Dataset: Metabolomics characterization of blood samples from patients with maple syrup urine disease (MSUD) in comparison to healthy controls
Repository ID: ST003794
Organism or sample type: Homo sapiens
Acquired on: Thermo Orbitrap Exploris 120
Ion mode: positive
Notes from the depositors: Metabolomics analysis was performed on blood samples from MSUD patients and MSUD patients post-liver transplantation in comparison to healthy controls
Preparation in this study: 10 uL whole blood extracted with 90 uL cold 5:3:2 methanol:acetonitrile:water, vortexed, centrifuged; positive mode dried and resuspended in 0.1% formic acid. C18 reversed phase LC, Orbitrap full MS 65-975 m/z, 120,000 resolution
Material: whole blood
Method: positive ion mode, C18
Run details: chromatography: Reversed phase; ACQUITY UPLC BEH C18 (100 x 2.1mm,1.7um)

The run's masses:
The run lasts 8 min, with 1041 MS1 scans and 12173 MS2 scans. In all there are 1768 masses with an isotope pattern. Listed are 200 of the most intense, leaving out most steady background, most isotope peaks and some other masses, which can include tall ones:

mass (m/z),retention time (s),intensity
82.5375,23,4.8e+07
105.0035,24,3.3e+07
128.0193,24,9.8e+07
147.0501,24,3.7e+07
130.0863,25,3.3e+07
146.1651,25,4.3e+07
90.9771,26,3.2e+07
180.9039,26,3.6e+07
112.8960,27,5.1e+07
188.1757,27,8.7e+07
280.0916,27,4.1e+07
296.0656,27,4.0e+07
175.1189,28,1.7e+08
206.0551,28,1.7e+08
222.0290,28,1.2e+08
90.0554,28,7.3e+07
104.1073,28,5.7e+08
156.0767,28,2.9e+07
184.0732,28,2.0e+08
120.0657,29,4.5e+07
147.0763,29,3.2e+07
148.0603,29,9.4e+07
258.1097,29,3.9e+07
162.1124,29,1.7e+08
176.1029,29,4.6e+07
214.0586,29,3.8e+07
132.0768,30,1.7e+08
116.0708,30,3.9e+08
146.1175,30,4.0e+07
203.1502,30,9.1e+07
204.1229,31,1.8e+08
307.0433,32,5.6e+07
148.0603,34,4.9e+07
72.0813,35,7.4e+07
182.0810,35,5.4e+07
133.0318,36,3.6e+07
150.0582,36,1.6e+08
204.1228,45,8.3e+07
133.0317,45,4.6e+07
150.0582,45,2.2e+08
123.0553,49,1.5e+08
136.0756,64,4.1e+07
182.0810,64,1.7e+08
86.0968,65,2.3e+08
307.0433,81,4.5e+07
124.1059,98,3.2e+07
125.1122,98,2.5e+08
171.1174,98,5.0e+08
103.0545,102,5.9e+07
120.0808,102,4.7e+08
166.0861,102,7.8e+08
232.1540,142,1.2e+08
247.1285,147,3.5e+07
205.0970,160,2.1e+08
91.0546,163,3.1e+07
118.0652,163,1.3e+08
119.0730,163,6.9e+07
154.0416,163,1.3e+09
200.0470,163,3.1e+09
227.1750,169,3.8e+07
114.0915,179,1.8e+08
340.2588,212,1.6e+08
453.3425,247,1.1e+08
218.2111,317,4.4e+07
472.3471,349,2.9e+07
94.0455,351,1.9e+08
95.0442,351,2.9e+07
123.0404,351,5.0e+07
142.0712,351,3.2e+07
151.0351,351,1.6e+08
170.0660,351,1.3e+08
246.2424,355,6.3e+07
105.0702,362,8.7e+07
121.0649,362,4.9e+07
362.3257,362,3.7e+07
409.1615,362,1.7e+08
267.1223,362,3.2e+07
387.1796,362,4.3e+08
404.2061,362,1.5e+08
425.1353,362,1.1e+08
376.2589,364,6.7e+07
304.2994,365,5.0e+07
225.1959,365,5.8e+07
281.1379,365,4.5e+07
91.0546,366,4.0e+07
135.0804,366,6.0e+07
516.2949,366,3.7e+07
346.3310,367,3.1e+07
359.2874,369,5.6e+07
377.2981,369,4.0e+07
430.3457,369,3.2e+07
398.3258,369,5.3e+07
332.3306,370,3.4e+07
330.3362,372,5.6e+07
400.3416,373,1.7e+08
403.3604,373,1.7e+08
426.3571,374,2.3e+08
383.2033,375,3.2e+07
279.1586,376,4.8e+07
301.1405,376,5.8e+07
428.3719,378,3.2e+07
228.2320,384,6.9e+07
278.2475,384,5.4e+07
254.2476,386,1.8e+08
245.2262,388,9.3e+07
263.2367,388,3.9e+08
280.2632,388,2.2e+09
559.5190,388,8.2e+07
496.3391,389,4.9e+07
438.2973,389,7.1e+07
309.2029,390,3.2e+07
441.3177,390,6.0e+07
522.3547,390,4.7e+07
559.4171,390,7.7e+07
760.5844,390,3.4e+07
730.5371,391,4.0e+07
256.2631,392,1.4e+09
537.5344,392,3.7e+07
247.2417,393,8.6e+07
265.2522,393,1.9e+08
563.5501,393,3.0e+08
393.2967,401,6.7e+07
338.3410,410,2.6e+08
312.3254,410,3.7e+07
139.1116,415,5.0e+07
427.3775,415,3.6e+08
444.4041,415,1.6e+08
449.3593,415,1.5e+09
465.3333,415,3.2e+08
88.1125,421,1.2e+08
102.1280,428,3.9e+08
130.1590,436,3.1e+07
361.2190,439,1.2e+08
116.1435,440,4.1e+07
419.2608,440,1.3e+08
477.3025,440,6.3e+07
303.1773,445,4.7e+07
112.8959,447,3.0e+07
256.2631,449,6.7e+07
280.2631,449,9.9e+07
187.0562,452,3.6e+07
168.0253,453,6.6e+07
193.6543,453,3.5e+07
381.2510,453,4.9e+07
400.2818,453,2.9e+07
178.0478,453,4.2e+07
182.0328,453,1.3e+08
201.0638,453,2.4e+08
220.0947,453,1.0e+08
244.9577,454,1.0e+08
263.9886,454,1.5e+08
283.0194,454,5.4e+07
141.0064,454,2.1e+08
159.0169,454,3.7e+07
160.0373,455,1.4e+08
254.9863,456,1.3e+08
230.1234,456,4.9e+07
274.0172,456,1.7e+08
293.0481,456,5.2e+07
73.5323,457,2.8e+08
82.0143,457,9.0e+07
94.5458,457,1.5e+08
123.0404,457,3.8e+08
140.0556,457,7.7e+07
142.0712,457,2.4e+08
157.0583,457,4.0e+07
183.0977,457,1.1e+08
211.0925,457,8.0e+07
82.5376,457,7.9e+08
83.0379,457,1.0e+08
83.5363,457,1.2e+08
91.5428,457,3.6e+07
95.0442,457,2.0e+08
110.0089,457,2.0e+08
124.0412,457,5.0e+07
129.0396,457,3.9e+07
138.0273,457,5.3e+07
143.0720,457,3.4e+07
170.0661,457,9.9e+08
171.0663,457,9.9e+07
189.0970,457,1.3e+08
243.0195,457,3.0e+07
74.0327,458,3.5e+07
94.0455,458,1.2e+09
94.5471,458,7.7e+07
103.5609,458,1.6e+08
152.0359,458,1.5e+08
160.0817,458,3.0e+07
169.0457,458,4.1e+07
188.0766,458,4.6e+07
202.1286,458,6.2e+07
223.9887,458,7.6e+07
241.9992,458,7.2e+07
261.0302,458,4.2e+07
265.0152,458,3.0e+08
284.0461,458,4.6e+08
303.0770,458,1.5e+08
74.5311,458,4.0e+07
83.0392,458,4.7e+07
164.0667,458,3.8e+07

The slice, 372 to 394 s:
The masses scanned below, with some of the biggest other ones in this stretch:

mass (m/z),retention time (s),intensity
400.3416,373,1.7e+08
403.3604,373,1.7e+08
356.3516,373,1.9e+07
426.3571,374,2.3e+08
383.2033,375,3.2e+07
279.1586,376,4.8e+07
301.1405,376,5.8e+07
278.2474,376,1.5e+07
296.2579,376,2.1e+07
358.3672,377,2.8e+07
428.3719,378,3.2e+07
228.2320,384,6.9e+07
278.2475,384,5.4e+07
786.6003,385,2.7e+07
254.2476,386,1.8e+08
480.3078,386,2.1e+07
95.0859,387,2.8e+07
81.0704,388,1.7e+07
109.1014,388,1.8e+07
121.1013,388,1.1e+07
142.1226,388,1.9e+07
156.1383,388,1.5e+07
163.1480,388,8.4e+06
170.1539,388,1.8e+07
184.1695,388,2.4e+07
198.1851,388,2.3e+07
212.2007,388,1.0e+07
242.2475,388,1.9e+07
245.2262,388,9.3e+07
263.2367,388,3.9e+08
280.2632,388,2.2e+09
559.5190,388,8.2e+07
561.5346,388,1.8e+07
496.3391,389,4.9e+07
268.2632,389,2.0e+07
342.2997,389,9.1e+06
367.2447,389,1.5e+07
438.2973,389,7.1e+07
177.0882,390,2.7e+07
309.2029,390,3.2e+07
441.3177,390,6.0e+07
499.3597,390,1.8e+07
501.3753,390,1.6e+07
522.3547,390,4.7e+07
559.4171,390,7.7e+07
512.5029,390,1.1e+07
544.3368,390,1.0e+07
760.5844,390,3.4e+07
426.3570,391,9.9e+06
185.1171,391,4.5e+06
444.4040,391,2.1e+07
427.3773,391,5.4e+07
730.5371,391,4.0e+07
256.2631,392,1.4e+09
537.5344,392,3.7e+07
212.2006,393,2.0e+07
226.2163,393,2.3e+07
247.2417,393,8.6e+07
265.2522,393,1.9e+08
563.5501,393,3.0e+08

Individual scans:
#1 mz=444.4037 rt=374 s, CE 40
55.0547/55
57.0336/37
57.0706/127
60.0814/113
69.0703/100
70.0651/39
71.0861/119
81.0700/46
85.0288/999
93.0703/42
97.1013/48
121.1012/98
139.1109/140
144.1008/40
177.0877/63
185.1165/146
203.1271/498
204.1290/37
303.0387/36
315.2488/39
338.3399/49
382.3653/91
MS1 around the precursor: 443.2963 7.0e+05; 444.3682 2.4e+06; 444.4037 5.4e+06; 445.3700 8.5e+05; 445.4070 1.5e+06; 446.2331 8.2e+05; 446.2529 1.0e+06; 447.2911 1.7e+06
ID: Best ion formula, uncertain: C26H54NO4+. Confidence 0.83. Likely class: Fatty Acyls. A better scan would help confirm this.
Possible structures for C26H50O4 [M+NH4]+ (probability):
- Dioctyl sebacate, CCCCCCCCOC(=O)CCCCCCCCC(=O)OCCCCCCCC: 18%
- bis (2ethylhexyl) sebacate, CCCCC(CC)COC(=O)CCCCCCCCC(=O)OCC(CC)CCCC: 4%
- bis(6-methylheptyl) decanedioate, CC(C)CCCCCOC(=O)CCCCCCCCC(=O)OCCCCCC(C)C: 3%
- other: 75%
Annotated peaks:
- 55.0547 = C4H7+
- 57.0706 = C4H9+
- 69.0703 = C5H9+
- 71.0861 = C5H11+
- 81.0700 = C6H9+
- 85.0288 = C4H5O2+
- 93.0703 = C7H9+
- 97.1013 = C7H13+
- 121.1012 = C9H13+
- 139.1109 = C9H15O+
- 185.1165 = C10H17O3+
- 203.1271 = C10H19O4+

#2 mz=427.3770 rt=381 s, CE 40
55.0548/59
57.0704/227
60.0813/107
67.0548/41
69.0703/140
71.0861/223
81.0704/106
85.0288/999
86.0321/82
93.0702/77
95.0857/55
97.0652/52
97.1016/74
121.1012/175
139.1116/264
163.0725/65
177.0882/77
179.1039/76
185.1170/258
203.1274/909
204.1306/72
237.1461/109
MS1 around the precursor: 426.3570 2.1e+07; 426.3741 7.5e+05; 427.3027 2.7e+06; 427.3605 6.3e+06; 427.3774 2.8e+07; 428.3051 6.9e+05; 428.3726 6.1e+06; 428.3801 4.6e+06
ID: Composition C26H51O4+; not identified further. This ion alone may not settle the call. Confidence 0.91.
Annotated peaks:
- 55.0548 = C4H7+
- 57.0704 = C4H9+
- 67.0548 = C5H7+
- 69.0703 = C5H9+
- 71.0861 = C5H11+
- 81.0704 = C6H9+
- 85.0288 = C4H5O2+
- 93.0702 = C7H9+
- 95.0857 = C7H11+
- 97.0652 = C6H9O+
- 97.1016 = C7H13+
- 121.1012 = C9H13+
- 139.1116 = C9H15O+
- 185.1170 = C10H17O3+
- 203.1274 = C10H19O4+

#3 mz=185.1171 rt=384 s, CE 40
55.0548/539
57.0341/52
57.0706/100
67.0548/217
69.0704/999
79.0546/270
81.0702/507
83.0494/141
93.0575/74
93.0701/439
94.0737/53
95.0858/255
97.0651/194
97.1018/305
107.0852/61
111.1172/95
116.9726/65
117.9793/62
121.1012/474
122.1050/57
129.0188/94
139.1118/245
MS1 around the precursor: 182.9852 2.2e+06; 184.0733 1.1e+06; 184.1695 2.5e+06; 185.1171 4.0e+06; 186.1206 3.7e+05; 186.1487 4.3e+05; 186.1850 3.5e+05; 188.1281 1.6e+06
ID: Composition C10H17O3+; not identified further. Confidence 1.00.
Annotated peaks:
- 55.0548 = C4H7+
- 57.0341 = C3H5O+
- 57.0706 = C4H9+
- 67.0548 = C5H7+
- 69.0704 = C5H9+
- 79.0546 = C6H7+
- 81.0702 = C6H9+
- 83.0494 = C5H7O+
- 93.0701 = C7H9+
- 95.0858 = C7H11+
- 97.0651 = C6H9O+
- 97.1018 = C7H13+
- 107.0852 = C8H11+
- 111.1172 = C8H15+
- 121.1012 = C9H13+
- 139.1118 = C9H15O+

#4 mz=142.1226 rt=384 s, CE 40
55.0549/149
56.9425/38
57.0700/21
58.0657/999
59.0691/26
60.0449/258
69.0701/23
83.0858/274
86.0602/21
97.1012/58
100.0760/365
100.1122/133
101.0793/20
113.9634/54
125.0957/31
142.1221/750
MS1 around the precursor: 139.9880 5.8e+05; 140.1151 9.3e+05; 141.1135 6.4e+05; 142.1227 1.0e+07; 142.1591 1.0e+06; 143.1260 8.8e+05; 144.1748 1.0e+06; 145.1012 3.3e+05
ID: Composition C8H16NO+; not identified further. Confidence 0.99.
Annotated peaks:
- 55.0549 = C4H7+
- 58.0657 = C3H8N+
- 60.0449 = C2H6NO+
- 83.0858 = C6H11+
- 97.1012 = C7H13+
- 100.0760 = C5H10NO+
- 100.1122 = C6H14N+
- 142.1221 = C8H16NO+ precursor

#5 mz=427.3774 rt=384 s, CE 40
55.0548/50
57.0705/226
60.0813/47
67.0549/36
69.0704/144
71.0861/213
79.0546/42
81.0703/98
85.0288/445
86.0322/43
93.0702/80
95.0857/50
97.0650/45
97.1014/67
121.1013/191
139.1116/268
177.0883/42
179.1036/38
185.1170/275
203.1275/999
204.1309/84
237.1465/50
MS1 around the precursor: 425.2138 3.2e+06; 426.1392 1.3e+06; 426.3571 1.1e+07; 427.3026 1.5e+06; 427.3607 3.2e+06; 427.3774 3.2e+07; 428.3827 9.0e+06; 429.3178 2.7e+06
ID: C26H51O4+; most likely C26H50O4 as [M+H]+. No structure assigned. Confidence 0.99. Likely class: Fatty Acyls.
Possible structures for C26H50O4 [M+H]+ (probability):
- bis (2ethylhexyl) sebacate, CCCCC(CC)COC(=O)CCCCCCCCC(=O)OCC(CC)CCCC: 11%
- Dioctyl sebacate, CCCCCCCCOC(=O)CCCCCCCCC(=O)OCCCCCCCC: 8%
- other: 81%
Annotated peaks:
- 55.0548 = C4H7+
- 57.0705 = C4H9+
- 69.0704 = C5H9+
- 71.0861 = C5H11+
- 79.0546 = C6H7+
- 81.0703 = C6H9+
- 85.0288 = C4H5O2+
- 93.0702 = C7H9+
- 95.0857 = C7H11+
- 97.0650 = C6H9O+
- 97.1014 = C7H13+
- 121.1013 = C9H13+
- 139.1116 = C9H15O+
- 185.1170 = C10H17O3+
- 203.1275 = C10H19O4+

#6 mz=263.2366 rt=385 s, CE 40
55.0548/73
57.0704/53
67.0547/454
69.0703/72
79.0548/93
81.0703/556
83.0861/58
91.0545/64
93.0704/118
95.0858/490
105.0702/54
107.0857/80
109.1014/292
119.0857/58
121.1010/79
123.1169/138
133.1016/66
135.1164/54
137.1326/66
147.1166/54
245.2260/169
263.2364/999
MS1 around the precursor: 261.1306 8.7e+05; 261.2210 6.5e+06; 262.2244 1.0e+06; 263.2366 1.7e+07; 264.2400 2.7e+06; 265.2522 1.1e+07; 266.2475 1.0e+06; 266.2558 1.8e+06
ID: Composition C18H31O+; not identified further. Confidence 1.00. Likely class: Fatty Acyls.
Annotated peaks:
- 55.0548 = C4H7+
- 57.0704 = C4H9+
- 67.0547 = C5H7+
- 69.0703 = C5H9+
- 79.0548 = C6H7+
- 81.0703 = C6H9+
- 83.0861 = C6H11+
- 91.0545 = C7H7+
- 93.0704 = C7H9+
- 95.0858 = C7H11+
- 105.0702 = C8H9+
- 107.0857 = C8H11+
- 109.1014 = C8H13+
- 119.0857 = C9H11+
- 121.1010 = C9H13+
- 123.1169 = C9H15+
- 133.1016 = C10H13+
- 135.1164 = C10H15+
- 137.1326 = C10H17+
- 147.1166 = C11H15+
- 245.2260 = C18H29+
- 263.2364 = C18H31O+ precursor

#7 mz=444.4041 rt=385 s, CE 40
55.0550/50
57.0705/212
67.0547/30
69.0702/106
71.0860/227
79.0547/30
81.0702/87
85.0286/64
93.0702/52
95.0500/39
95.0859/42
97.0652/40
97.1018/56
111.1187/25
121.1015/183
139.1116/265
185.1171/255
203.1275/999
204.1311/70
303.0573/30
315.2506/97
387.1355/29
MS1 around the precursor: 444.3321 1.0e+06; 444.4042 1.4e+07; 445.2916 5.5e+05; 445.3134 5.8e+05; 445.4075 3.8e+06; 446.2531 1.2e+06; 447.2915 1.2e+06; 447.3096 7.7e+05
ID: Composition C26H54NO4+; not identified further. Confidence 1.00. Likely class: Fatty Acyls.
Annotated peaks:
- 55.0550 = C4H7+
- 57.0705 = C4H9+
- 69.0702 = C5H9+
- 71.0860 = C5H11+
- 81.0702 = C6H9+
- 85.0286 = C4H5O2+
- 93.0702 = C7H9+
- 95.0859 = C7H11+
- 97.0652 = C6H9O+
- 97.1018 = C7H13+
- 121.1015 = C9H13+
- 139.1116 = C9H15O+
- 185.1171 = C10H17O3+
- 203.1275 = C10H19O4+

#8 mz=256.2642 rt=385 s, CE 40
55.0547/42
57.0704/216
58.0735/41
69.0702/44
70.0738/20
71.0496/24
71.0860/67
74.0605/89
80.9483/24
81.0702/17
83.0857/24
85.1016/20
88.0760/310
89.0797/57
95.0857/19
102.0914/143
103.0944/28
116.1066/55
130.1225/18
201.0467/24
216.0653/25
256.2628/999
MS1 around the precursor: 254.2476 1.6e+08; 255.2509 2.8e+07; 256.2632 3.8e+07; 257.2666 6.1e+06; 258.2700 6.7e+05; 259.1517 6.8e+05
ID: Composition C16H34NO+; not identified further. Confidence 1.00. Likely class: Fatty Acyls.
Annotated peaks:
- 55.0547 = C4H7+
- 57.0704 = C4H9+
- 69.0702 = C5H9+
- 71.0496 = C4H7O+
- 71.0860 = C5H11+
- 74.0605 = C3H8NO+
- 81.0702 = C6H9+
- 83.0857 = C6H11+
- 85.1016 = C6H13+
- 88.0760 = C4H10NO+
- 95.0857 = C7H11+
- 102.0914 = C5H12NO+
- 116.1066 = C6H14NO+
- 130.1225 = C7H16NO+
- 256.2628 = C16H34NO+ precursor

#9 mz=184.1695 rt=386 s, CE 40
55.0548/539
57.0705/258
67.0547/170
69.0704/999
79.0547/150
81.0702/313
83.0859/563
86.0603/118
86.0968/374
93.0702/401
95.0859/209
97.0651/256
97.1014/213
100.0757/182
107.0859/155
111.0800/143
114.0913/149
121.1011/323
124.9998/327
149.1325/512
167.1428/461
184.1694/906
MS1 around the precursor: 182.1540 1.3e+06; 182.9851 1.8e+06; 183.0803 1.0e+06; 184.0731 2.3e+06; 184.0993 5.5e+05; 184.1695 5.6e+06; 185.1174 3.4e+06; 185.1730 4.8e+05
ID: Composition C11H22NO+; not identified further. Confidence 0.99.
Annotated peaks:
- 55.0548 = C4H7+
- 57.0705 = C4H9+
- 67.0547 = C5H7+
- 69.0704 = C5H9+
- 79.0547 = C6H7+
- 81.0702 = C6H9+
- 83.0859 = C6H11+
- 86.0603 = C4H8NO+
- 86.0968 = C5H12N+
- 93.0702 = C7H9+
- 95.0859 = C7H11+
- 97.0651 = C6H9O+
- 97.1014 = C7H13+
- 100.0757 = C5H10NO+
- 107.0859 = C8H11+
- 111.0800 = C7H11O+
- 114.0913 = C6H12NO+
- 121.1011 = C9H13+
- 149.1325 = C11H17+
- 167.1428 = C11H19O+
- 184.1694 = C11H22NO+ precursor

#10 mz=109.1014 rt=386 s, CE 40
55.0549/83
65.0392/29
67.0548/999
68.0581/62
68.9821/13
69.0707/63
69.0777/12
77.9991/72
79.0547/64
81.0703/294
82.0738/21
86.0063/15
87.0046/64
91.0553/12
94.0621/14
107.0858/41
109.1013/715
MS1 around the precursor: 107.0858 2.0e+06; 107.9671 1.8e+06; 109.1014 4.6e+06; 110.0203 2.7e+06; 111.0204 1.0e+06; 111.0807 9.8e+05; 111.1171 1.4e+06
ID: Appears at about the same time as scan 6, which has this ion among its fragments, so it may be a piece formed before the scan. Going by this scan only: Composition C8H13+; not identified further. May be an in-source fragment. Confidence 1.00.
Annotated peaks:
- 55.0549 = C4H7+
- 67.0548 = C5H7+
- 69.0707 = C5H9+
- 79.0547 = C6H7+
- 81.0703 = C6H9+
- 109.1013 = C8H13+ precursor

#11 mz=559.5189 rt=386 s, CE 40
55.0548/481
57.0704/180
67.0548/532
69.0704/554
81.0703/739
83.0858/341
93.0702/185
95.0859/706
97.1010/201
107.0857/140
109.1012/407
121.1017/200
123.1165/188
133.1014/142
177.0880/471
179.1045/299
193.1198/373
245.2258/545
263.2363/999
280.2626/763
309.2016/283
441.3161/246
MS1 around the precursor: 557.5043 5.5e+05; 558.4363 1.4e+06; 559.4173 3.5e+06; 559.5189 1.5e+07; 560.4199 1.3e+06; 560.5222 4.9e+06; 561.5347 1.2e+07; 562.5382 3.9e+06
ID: Composition C36H67N2O2+; not identified further. Confidence 0.99. Likely class: Fatty Acyls.
Annotated peaks:
- 55.0548 = C4H7+
- 57.0704 = C4H9+
- 67.0548 = C5H7+
- 69.0704 = C5H9+
- 81.0703 = C6H9+
- 83.0858 = C6H11+
- 93.0702 = C7H9+
- 95.0859 = C7H11+
- 97.1010 = C7H13+
- 107.0857 = C8H11+
- 109.1012 = C8H13+
- 121.1017 = C9H13+
- 123.1165 = C9H15+
- 133.1014 = C10H13+
- 245.2258 = C18H29+
- 263.2363 = C18H31O+

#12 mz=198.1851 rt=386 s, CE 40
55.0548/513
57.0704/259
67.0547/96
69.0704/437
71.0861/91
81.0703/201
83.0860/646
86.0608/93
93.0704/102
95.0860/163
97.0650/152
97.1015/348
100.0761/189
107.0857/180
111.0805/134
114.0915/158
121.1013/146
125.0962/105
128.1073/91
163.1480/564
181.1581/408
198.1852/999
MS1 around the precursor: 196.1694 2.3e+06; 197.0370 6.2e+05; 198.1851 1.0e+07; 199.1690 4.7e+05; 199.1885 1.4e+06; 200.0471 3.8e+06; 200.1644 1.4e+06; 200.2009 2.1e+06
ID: Composition C12H24NO+; not identified further. Confidence 1.00. Likely class: Fatty Acyls.
Possible structures for C12H25NO2 [M+H-H2O]+ (probability):
- 3-hydroxydodecanamide, CCCCCCCCCC(O)CC(N)=O: 7%
- CCCCCCC(O)CCCCC(N)=O (in silico): 3%
- other: 90%
Annotated peaks:
- 55.0548 = C4H7+
- 57.0704 = C4H9+
- 67.0547 = C5H7+
- 69.0704 = C5H9+
- 71.0861 = C5H11+
- 81.0703 = C6H9+
- 83.0860 = C6H11+
- 86.0608 = C4H8NO+
- 93.0704 = C7H9+
- 95.0860 = C7H11+
- 97.0650 = C6H9O+
- 97.1015 = C7H13+
- 100.0761 = C5H10NO+
- 107.0857 = C8H11+
- 111.0805 = C7H11O+
- 114.0915 = C6H12NO+
- 121.1013 = C9H13+
- 125.0962 = C8H13O+
- 128.1073 = C7H14NO+
- 163.1480 = C12H19+
- 181.1581 = C12H21O+
- 198.1852 = C12H24NO+ precursor

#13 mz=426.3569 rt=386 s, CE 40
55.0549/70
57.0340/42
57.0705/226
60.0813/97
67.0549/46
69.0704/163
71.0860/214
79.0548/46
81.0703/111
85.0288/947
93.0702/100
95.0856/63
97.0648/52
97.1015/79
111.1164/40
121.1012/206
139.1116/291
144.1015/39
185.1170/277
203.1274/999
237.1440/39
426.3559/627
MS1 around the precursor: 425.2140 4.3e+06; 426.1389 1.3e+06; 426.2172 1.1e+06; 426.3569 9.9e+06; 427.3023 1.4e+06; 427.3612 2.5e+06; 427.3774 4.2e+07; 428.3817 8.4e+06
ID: Lipid: CAR 18:1 (C25H47NO4, [M+H]+). Double-bond position and branching are not determined.
Annotated peaks:
- 55.0549 = C4H7+
- 57.0340 = C3H5O+
- 57.0705 = C4H9+
- 60.0813 = C3H10N+
- 67.0549 = C5H7+
- 69.0704 = C5H9+
- 71.0860 = C5H11+
- 79.0548 = C6H7+
- 81.0703 = C6H9+
- 85.0288 = C4H5O2+
- 93.0702 = C7H9+
- 95.0856 = C7H11+
- 97.0648 = C6H9O+
- 97.1015 = C7H13+
- 111.1164 = C8H15+
- 121.1012 = C9H13+
- 139.1116 = C9H15O+
- 185.1170 = C10H17O3+
- 203.1274 = C10H19O4+
- 426.3559 = C25H48NO4+ precursor

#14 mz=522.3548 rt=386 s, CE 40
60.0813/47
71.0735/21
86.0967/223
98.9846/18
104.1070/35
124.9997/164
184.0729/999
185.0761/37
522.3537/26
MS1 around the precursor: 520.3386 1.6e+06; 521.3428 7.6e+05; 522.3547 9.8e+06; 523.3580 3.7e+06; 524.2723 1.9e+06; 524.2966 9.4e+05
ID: LPC 18:1, C26H52NO7P, [M+H]+; lysophosphatidylcholine by its class-specific fragments. The chain is known only by its carbons and double bonds.
Annotated peaks:
- 60.0813 = C3H10N+
- 86.0967 = C5H12N+
- 124.9997 = C2H6O4P+
- 184.0729 = C5H15NO4P+
- 522.3537 = C26H53NO7P+ precursor

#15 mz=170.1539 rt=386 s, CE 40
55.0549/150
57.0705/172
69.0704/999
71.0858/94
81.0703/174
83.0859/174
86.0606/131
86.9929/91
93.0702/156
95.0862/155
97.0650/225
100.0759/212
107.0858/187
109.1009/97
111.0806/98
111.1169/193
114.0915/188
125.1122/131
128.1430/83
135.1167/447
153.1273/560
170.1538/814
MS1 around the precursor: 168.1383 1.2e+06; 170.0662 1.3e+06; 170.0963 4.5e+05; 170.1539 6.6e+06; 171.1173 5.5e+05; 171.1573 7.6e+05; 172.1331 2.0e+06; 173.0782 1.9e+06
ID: Composition C10H20NO+; not identified further. Confidence 1.00.
Annotated peaks:
- 55.0549 = C4H7+
- 57.0705 = C4H9+
- 69.0704 = C5H9+
- 71.0858 = C5H11+
- 81.0703 = C6H9+
- 83.0859 = C6H11+
- 86.0606 = C4H8NO+
- 93.0702 = C7H9+
- 95.0862 = C7H11+
- 97.0650 = C6H9O+
- 100.0759 = C5H10NO+
- 107.0858 = C8H11+
- 109.1009 = C8H13+
- 111.0806 = C7H11O+
- 111.1169 = C8H15+
- 114.0915 = C6H12NO+
- 128.1430 = C8H18N+
- 135.1167 = C10H15+
- 153.1273 = C10H17O+
- 170.1538 = C10H20NO+ precursor

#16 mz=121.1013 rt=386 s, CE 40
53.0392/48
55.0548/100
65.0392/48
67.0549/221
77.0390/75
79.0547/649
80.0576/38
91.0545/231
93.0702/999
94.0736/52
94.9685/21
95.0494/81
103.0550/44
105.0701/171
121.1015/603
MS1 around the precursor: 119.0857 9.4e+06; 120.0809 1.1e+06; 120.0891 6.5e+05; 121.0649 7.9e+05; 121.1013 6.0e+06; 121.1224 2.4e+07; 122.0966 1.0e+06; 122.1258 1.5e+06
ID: Comes out with scan 7, which has this ion among its fragments, so it may be a piece broken off in the ion source. Without that clue: Composition C9H13+; not identified further. Confidence 1.00.
Annotated peaks:
- 53.0392 = C4H5+
- 55.0548 = C4H7+
- 65.0392 = C5H5+
- 67.0549 = C5H7+
- 77.0390 = C6H5+
- 79.0547 = C6H7+
- 91.0545 = C7H7+
- 93.0702 = C7H9+
- 105.0701 = C8H9+
- 121.1015 = C9H13+ precursor

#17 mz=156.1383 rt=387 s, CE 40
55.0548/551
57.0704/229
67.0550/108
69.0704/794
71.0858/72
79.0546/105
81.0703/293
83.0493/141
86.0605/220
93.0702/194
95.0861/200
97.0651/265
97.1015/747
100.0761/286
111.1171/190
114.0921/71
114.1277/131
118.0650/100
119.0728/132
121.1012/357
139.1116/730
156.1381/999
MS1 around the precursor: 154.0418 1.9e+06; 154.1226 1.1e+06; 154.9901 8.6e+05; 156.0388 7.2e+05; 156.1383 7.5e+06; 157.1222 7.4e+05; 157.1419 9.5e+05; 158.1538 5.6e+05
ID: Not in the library, but it fragments like Allyl hexanoate (C=CCOC(=O)CCCCC) offset by -0.9840 = +HN -O. So [M+H]+ of C9H17NO. Likely change: O replaced by NH (such as acid to amide). Treat the relationship as a lead only.
Annotated peaks:
- 55.0548 = C4H7+
- 57.0704 = C4H9+
- 67.0550 = C5H7+
- 69.0704 = C5H9+
- 71.0858 = C5H11+
- 79.0546 = C6H7+
- 81.0703 = C6H9+
- 83.0493 = C5H7O+
- 86.0605 = C4H8NO+
- 93.0702 = C7H9+
- 95.0861 = C7H11+
- 97.0651 = C6H9O+
- 97.1015 = C7H13+
- 100.0761 = C5H10NO+
- 111.1171 = C8H15+
- 114.0921 = C6H12NO+
- 114.1277 = C7H16N+
- 121.1012 = C9H13+
- 139.1116 = C9H15O+
- 156.1381 = C9H18NO+ precursor

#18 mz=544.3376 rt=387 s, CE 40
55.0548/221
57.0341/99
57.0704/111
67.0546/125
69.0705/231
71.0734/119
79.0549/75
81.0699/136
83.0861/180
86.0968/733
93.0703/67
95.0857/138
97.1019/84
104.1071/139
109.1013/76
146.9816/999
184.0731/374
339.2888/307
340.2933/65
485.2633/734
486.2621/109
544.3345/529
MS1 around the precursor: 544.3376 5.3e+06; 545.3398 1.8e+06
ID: Elutes with scan 14, and the two masses fit one molecule, C26H52NO7P, as [M+H]+ there and [M+Na]+ here. That would make the ion C26H52NNaO7P+.
Annotated peaks:
- 57.0341 = C3H5O+
- 57.0704 = C4H9+
- 67.0546 = C5H7+
- 69.0705 = C5H9+
- 79.0549 = C6H7+
- 81.0699 = C6H9+
- 83.0861 = C6H11+
- 86.0968 = C5H12N+
- 93.0703 = C7H9+
- 95.0857 = C7H11+
- 97.1019 = C7H13+
- 104.1071 = C5H14NO+
- 109.1013 = C8H13+
- 146.9816 = C2H5NaO4P+
- 339.2888 = C21H39O3+
- 485.2633 = C23H43NaO7P+
- 544.3345 = C26H52NNaO7P+ precursor

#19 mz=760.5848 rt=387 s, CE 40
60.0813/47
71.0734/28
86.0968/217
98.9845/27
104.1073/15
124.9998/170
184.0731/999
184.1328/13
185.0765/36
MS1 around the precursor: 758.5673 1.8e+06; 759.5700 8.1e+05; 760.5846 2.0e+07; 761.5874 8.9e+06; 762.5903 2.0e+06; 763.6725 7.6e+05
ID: Lipid: PC 34:1 (C42H82NO8P, [M+H]+). Only the total of carbons and double bonds is known.
Annotated peaks:
- 60.0813 = C3H10N+
- 86.0968 = C5H12N+
- 124.9998 = C2H6O4P+
- 184.0731 = C5H15NO4P+

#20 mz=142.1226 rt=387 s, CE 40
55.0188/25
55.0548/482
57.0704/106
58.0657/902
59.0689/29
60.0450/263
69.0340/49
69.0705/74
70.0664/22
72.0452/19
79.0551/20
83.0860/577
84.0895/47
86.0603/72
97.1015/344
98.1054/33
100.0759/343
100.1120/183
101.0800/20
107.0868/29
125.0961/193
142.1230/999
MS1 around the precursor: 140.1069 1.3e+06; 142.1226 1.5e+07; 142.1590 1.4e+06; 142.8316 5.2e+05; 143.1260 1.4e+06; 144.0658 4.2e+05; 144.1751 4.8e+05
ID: Composition C8H16NO+; not identified further. Confidence 0.99.
Annotated peaks:
- 55.0548 = C4H7+
- 57.0704 = C4H9+
- 58.0657 = C3H8N+
- 60.0450 = C2H6NO+
- 69.0340 = C4H5O+
- 69.0705 = C5H9+
- 83.0860 = C6H11+
- 86.0603 = C4H8NO+
- 97.1015 = C7H13+
- 100.0759 = C5H10NO+
- 100.1120 = C6H14N+
- 125.0961 = C8H13O+
- 142.1230 = C8H16NO+ precursor

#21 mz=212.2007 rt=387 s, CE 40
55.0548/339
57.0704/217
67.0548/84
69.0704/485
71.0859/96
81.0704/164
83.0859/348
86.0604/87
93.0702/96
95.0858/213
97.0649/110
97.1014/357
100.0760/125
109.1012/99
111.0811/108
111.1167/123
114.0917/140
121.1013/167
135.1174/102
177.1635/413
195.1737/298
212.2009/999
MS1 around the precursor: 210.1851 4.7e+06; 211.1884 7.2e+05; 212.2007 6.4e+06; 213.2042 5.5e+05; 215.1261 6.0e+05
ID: Composition C13H26NO+; not identified further. Confidence 1.00.
Annotated peaks:
- 55.0548 = C4H7+
- 57.0704 = C4H9+
- 67.0548 = C5H7+
- 69.0704 = C5H9+
- 71.0859 = C5H11+
- 81.0704 = C6H9+
- 83.0859 = C6H11+
- 86.0604 = C4H8NO+
- 93.0702 = C7H9+
- 95.0858 = C7H11+
- 97.0649 = C6H9O+
- 97.1014 = C7H13+
- 100.0760 = C5H10NO+
- 109.1012 = C8H13+
- 111.0811 = C7H11O+
- 111.1167 = C8H15+
- 114.0917 = C6H12NO+
- 135.1174 = C10H15+
- 177.1635 = C13H21+
- 195.1737 = C13H23O+
- 212.2009 = C13H26NO+ precursor

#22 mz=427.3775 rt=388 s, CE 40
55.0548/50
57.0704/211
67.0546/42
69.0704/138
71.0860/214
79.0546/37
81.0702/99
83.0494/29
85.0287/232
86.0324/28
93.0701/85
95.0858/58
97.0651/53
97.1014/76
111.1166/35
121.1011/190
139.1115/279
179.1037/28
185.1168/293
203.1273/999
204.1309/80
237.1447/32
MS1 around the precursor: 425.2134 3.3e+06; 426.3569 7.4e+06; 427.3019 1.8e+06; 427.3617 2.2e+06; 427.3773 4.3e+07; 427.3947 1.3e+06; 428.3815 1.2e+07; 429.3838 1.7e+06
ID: C26H51O4+; most likely C26H50O4 as [M+H]+. No structure assigned. Confidence 0.99. Likely class: Fatty Acyls.
Possible structures for C26H50O4 [M+H]+ (probability):
- bis (2ethylhexyl) sebacate, CCCCC(CC)COC(=O)CCCCCCCCC(=O)OCC(CC)CCCC: 11%
- Dioctyl sebacate, CCCCCCCCOC(=O)CCCCCCCCC(=O)OCCCCCCCC: 8%
- other: 81%
Annotated peaks:
- 55.0548 = C4H7+
- 57.0704 = C4H9+
- 67.0546 = C5H7+
- 69.0704 = C5H9+
- 71.0860 = C5H11+
- 81.0702 = C6H9+
- 85.0287 = C4H5O2+
- 93.0701 = C7H9+
- 95.0858 = C7H11+
- 97.0651 = C6H9O+
- 97.1014 = C7H13+
- 121.1011 = C9H13+
- 139.1115 = C9H15O+
- 185.1168 = C10H17O3+
- 203.1273 = C10H19O4+

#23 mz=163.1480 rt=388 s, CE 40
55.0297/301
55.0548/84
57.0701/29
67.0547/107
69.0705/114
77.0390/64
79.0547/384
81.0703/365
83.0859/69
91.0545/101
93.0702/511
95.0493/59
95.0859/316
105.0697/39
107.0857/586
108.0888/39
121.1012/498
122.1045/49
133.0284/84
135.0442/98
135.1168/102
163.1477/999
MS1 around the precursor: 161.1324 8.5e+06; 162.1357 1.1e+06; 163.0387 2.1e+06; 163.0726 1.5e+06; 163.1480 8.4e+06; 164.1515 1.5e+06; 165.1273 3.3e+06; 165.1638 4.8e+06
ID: Appears at about the same time as scan 12, whose fragments include this mass, so it may be a piece broken off in the ion source. Going by this scan only: Composition C12H19+; not identified further. Confidence 1.00.
Annotated peaks:
- 55.0548 = C4H7+
- 57.0701 = C4H9+
- 67.0547 = C5H7+
- 69.0705 = C5H9+
- 77.0390 = C6H5+
- 79.0547 = C6H7+
- 81.0703 = C6H9+
- 83.0859 = C6H11+
- 91.0545 = C7H7+
- 93.0702 = C7H9+
- 95.0859 = C7H11+
- 105.0697 = C8H9+
- 107.0857 = C8H11+
- 121.1012 = C9H13+
- 135.1168 = C10H15+
- 163.1477 = C12H19+ precursor

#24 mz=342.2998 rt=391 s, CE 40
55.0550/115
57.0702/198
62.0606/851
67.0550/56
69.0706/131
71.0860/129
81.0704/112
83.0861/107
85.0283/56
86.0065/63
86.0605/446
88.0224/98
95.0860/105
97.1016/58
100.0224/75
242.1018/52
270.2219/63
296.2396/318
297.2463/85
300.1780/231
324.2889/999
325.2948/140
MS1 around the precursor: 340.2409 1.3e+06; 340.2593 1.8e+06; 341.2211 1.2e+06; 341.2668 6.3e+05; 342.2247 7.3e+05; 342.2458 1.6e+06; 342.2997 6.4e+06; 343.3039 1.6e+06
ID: Composition C20H40NO3+; not identified further. Confidence 0.99.
Annotated peaks:
- 55.0550 = C4H7+
- 57.0702 = C4H9+
- 62.0606 = C2H8NO+
- 67.0550 = C5H7+
- 69.0706 = C5H9+
- 71.0860 = C5H11+
- 81.0704 = C6H9+
- 83.0861 = C6H11+
- 85.0283 = C4H5O2+
- 86.0605 = C4H8NO+
- 95.0860 = C7H11+
- 97.1016 = C7H13+

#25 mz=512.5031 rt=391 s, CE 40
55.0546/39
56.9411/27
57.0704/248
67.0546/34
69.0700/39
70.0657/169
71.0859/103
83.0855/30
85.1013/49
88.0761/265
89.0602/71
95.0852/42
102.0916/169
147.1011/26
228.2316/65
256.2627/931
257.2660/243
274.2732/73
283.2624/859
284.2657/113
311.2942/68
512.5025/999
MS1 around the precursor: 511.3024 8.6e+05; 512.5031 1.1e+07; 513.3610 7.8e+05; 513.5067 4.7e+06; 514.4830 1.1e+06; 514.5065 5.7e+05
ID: Composition C32H66NO3+; not identified further.

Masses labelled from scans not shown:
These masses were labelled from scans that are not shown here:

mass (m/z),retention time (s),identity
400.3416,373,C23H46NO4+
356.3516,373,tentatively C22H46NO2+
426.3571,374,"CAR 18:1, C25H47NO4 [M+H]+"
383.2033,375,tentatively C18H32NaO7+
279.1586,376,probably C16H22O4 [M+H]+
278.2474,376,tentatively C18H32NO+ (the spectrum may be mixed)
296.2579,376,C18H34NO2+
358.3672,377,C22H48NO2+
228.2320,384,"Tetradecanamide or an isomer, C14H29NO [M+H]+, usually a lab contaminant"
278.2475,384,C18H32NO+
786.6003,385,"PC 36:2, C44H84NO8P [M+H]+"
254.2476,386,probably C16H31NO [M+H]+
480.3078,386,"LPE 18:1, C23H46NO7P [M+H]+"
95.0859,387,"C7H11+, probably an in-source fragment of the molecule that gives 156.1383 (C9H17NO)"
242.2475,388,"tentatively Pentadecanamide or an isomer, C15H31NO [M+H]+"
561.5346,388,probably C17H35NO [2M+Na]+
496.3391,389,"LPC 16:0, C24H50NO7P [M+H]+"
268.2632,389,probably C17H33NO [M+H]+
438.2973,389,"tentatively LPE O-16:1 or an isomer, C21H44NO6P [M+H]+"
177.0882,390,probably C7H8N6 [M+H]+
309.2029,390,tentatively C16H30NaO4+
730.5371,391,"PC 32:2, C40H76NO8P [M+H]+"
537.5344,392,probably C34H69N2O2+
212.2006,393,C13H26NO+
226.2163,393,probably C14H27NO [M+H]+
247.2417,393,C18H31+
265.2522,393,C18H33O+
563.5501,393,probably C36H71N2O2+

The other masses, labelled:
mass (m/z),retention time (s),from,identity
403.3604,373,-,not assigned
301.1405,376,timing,probably [M+Na]+ of the molecule that gives 279.1586 (C16H22O4)
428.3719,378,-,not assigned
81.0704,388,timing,probably an in-source fragment of the molecule that gives 156.1383 (C9H17NO)
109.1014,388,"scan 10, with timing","C8H13+, probably an in-source fragment of the molecule that gives 263.2367 (C18H30O)"
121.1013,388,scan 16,C9H13+
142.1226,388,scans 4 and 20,C8H16NO+
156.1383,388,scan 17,probably C9H17NO [M+H]+
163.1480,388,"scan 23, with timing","C12H19+, probably an in-source fragment of the molecule that gives 198.1851 (C12H24NO+)"
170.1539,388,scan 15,C10H20NO+
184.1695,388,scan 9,C11H22NO+
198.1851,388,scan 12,C12H24NO+
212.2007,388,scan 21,C13H26NO+
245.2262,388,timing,probably [M+H-H2O]+ of the molecule that gives 263.2367 (C18H30O)
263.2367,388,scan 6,"C18H31O+, which with 280.2632, 245.2262 and 109.1014 fits [M+H]+ of C18H30O"
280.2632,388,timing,probably [M+NH4]+ of the molecule that gives 263.2367 (C18H30O)
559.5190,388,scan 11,C36H67N2O2+
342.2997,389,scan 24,C20H40NO3+
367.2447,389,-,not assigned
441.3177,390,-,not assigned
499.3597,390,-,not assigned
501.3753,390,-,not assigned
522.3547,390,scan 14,"LPC 18:1, C26H52NO7P [M+H]+"
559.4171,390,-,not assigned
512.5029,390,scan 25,probably C32H66NO3+
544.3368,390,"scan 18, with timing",probably [M+Na]+ of the molecule that gives 522.3547 (LPC 18:1)
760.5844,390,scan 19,"PC 34:1, C42H82NO8P [M+H]+"
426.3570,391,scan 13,"CAR 18:1, C25H47NO4 [M+H]+"
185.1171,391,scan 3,C10H17O3+
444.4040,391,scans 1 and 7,tentatively C26H54NO4+
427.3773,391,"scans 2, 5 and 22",probably C26H50O4 [M+H]+
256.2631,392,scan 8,C16H34NO+

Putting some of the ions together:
- At 376 s, 2 masses probably come from one molecule, C16H22O4: 279.1586 [M+H]+ and 301.1405 [M+Na]+.
- At 388 s, 3 masses probably come from one molecule, C9H17NO: 156.1383 [M+H]+, 81.0704 fragment and 95.0859 fragment.
- At 388 s, 4 masses probably come from one molecule, C18H30O: 263.2367 [M+H]+, 280.2632 [M+NH4]+, 245.2262 [M+H-H2O]+ and 109.1014 fragment.
- At 390 s, 2 masses probably come from one molecule, LPC 18:1 (C26H52NO7P): 522.3547 [M+H]+ and 544.3368 [M+Na]+.